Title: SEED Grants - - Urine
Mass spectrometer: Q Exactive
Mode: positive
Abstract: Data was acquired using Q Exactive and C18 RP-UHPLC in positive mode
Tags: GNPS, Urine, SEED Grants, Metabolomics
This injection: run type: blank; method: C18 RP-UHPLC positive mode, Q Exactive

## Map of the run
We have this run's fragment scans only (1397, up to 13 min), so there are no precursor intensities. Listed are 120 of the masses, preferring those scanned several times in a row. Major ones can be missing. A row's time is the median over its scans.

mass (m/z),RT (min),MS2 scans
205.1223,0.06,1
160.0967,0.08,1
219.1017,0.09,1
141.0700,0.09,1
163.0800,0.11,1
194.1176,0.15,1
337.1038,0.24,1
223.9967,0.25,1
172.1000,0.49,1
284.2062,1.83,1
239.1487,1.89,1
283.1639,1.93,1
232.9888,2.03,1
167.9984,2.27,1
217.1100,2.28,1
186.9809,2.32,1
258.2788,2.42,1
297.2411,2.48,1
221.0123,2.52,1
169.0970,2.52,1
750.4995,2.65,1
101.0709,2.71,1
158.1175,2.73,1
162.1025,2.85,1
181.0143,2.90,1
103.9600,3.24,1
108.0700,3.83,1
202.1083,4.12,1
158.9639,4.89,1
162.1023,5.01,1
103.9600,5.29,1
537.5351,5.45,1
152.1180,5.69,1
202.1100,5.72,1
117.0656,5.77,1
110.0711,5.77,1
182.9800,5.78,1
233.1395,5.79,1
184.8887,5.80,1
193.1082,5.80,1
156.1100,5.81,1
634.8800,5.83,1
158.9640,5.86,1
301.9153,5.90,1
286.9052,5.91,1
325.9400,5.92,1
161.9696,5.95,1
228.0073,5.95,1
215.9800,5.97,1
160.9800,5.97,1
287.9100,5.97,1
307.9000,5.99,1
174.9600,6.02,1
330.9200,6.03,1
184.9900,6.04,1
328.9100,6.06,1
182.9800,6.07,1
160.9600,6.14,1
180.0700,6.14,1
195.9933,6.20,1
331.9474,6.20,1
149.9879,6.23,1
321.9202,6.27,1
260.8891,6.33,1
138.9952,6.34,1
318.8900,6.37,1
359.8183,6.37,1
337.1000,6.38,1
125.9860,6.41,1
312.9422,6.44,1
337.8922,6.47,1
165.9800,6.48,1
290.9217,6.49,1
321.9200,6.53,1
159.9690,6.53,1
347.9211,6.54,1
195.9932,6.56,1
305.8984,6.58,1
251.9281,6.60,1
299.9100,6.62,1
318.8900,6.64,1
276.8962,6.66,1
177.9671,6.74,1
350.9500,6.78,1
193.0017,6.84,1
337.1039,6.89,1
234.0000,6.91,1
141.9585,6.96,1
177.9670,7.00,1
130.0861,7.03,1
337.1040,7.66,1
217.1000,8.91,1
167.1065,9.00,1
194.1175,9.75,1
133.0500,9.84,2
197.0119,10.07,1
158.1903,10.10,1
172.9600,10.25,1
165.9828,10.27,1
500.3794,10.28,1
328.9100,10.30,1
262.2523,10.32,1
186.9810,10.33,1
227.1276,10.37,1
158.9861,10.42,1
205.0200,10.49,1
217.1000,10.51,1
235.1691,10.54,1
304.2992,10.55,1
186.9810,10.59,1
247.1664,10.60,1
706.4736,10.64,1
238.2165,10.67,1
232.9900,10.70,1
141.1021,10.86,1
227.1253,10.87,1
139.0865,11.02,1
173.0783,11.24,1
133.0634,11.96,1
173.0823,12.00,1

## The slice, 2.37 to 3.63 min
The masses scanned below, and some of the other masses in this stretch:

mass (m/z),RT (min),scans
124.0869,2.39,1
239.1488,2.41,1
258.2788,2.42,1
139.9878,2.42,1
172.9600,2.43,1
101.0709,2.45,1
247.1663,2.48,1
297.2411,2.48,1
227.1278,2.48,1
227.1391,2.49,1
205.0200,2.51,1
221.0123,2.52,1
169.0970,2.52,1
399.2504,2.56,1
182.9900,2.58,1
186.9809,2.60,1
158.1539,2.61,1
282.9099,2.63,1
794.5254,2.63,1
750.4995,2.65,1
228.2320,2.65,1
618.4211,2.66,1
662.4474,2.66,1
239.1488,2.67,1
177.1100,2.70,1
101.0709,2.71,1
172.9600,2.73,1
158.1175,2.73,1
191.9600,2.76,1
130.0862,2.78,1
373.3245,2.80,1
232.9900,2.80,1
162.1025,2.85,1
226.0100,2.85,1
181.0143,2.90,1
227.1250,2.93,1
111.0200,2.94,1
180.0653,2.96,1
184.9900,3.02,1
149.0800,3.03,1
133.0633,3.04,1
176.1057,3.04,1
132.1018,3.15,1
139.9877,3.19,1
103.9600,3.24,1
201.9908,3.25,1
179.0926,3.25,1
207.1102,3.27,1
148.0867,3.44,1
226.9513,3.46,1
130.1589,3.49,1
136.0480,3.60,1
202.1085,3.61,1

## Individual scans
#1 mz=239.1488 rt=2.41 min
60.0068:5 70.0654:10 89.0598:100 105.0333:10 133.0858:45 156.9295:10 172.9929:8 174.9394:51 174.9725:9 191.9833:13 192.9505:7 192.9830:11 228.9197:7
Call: Tentatively pentaethylene glycol, OCCOCCOCCOCCOCCO (C10H22O6, [M+H]+).
Assigned peaks:
- 89.0598 C4H9O2+
- 105.0333 C7H5O+
- 133.0858 C6H13O3+
Chance of each structure for C10H22O6 [M+H]+:
- pentaethylene glycol, OCCOCCOCCOCCOCCO 0.57
- not listed 0.43

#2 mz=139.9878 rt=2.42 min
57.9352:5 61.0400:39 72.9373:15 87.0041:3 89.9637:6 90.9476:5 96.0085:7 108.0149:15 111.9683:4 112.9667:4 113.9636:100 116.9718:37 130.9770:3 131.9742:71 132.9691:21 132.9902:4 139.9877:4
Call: Likely inorganic or metal-containing ion. This scan alone may not settle the call.

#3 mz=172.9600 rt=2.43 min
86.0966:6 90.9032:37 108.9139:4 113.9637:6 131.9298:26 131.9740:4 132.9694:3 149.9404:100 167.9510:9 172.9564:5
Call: Likely inorganic or metal-containing ion.

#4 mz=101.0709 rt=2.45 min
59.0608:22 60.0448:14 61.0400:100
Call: Tentative composition C4H9N2O+.
Assigned peaks:
- 59.0608 C2H7N2+ (loss of C2H2O)
- 60.0448 C2H6NO+ (loss of C2H3N)

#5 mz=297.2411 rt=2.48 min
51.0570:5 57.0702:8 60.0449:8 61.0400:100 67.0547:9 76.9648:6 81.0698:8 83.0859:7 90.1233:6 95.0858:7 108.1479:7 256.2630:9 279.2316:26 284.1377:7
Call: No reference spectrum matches. No formula scored well. Neutral losses: H2O to 279.2316. By mass alone: 95.0858 C7H11+, 83.0859 C6H11+, 81.0698 C6H9+, 67.0547 C5H7+, 60.0449 C2H6NO+, 57.0702 C4H9+.

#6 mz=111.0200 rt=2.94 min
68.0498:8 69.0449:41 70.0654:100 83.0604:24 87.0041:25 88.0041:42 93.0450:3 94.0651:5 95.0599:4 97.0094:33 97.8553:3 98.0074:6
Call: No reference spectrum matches. No formula scored well.

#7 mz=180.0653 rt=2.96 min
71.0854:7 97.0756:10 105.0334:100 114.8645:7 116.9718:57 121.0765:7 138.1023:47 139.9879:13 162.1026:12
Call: Composition C9H10NO3+; not identified further.

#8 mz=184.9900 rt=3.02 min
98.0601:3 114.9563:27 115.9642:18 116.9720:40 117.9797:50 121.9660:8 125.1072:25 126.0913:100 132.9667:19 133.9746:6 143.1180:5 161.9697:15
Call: Likely inorganic or metal-containing ion.

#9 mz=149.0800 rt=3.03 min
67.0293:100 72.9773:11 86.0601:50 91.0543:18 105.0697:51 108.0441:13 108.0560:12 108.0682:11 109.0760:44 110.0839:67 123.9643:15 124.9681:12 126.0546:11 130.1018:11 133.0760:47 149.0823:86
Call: C7H9N4+; most likely C7H8N4 as [M+H]+. No structure assigned.

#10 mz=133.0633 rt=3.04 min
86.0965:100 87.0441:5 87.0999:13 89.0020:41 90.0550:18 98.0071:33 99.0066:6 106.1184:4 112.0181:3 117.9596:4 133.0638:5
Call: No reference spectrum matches. No formula scored well.

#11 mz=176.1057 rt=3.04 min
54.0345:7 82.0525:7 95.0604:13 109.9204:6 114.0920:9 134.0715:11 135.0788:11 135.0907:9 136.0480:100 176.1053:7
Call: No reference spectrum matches. No formula scored well. By mass alone: 114.0920 C6H12NO+, 54.0345 C3H4N+.

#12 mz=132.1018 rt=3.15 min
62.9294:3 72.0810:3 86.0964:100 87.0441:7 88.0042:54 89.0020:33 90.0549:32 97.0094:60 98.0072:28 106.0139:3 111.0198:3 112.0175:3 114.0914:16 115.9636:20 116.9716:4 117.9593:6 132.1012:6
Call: C6H14NO2+; most likely C6H13NO2 as [M+H]+. No structure assigned. Much of the strong signal is not assigned to this ion.

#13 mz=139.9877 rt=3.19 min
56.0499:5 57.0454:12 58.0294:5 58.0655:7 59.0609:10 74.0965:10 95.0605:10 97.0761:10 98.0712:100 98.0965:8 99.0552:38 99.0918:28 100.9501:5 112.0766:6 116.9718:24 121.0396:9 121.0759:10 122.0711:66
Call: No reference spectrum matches. No formula scored well.

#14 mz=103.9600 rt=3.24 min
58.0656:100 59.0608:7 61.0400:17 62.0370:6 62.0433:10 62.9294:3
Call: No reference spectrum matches. No formula scored well.

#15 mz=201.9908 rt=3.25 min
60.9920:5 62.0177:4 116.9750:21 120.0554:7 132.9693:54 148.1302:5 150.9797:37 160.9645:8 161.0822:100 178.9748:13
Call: Likely inorganic or metal-containing ion.

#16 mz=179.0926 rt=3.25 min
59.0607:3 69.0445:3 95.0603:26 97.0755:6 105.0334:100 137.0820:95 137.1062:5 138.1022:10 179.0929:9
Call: Tentative composition C8H11N4O+.
Assigned peaks:
- 95.0603 C5H7N2+ (loss of C3H4N2O)
- 97.0755 C5H9N2+ (loss of C3H2N2O)
- 137.0820 C6H9N4+ (loss of C2H2O)
- 179.0929 precursor

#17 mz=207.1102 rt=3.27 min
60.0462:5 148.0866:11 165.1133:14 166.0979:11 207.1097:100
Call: C9H16N2NaO2+; most likely C9H16N2O2 as [M+Na]+. No structure assigned. Another ion of the same compound would help confirm this.

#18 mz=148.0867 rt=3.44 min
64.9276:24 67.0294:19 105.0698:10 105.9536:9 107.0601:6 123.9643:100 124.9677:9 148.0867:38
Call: Tentative composition C8H10N3+. Much of the strong signal is not assigned to this ion.

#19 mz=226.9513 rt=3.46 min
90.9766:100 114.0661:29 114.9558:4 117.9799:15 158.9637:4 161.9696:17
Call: Likely salt cluster ion.

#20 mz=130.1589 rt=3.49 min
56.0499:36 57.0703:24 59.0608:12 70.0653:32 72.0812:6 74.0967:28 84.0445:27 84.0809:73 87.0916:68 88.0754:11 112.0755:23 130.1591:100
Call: Composition C8H20N+; not identified further.

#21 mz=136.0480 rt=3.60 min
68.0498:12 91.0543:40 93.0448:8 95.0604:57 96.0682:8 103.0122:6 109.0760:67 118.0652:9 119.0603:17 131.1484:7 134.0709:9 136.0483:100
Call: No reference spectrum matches. No formula scored well. By mass alone: 68.0498 C4H6N+.

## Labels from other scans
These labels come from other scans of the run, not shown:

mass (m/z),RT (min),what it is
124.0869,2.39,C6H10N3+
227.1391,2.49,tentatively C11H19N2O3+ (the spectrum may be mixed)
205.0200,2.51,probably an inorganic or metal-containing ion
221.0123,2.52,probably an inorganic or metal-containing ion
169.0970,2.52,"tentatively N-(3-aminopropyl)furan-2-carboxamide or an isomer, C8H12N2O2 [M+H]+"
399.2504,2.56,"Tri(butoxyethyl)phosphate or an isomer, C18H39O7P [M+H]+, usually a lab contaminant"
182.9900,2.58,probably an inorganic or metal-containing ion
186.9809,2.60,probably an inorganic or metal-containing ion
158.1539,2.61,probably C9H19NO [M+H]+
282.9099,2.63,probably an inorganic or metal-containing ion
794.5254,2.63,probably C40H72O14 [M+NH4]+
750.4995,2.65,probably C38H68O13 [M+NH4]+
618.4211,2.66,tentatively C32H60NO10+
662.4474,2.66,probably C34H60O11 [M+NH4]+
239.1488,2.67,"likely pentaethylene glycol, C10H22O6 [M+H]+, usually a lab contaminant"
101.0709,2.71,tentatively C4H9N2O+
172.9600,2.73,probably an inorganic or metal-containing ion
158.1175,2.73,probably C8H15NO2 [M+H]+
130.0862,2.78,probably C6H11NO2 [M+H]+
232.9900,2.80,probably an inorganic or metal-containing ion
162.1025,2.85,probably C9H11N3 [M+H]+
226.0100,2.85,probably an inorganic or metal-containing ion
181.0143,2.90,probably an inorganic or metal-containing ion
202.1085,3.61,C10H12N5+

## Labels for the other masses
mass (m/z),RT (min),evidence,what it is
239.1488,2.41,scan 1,"tentatively pentaethylene glycol, C10H22O6 [M+H]+, usually a lab contaminant"
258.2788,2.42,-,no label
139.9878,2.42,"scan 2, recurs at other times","probably an inorganic or metal-containing ion (perhaps background, or a peak's tail)"
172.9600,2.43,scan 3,probably an inorganic or metal-containing ion
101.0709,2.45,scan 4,tentatively C4H9N2O+
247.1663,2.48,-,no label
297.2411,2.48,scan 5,no label
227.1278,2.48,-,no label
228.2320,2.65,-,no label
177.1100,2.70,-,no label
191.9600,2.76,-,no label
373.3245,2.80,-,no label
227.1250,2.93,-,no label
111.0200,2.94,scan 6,no label
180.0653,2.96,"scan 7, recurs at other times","probably C9H10NO3+ (perhaps background, or a peak's tail)"
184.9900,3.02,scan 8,probably an inorganic or metal-containing ion
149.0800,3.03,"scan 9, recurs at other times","probably C7H8N4 [M+H]+ (perhaps background, or a peak's tail)"
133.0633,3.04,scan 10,no label
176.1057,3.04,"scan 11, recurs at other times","no label (perhaps background, or a peak's tail)"
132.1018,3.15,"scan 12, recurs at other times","probably C6H13NO2 [M+H]+ (the spectrum may be mixed) (perhaps background, or a peak's tail)"
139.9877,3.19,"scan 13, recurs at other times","no label (perhaps background, or a peak's tail)"
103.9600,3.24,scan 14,no label
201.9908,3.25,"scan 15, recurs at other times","probably an inorganic or metal-containing ion (perhaps background, or a peak's tail)"
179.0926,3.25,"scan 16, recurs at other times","tentatively C8H11N4O+ (perhaps background, or a peak's tail)"
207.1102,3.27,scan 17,probably C9H16N2O2 [M+Na]+
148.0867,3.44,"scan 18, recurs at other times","tentatively C8H10N3+ (the spectrum may be mixed) (perhaps background, or a peak's tail)"
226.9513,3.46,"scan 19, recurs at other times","probably a salt cluster ion (perhaps background, or a peak's tail)"
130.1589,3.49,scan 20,probably C8H20N+
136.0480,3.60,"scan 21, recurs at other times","no label (perhaps background, or a peak's tail)"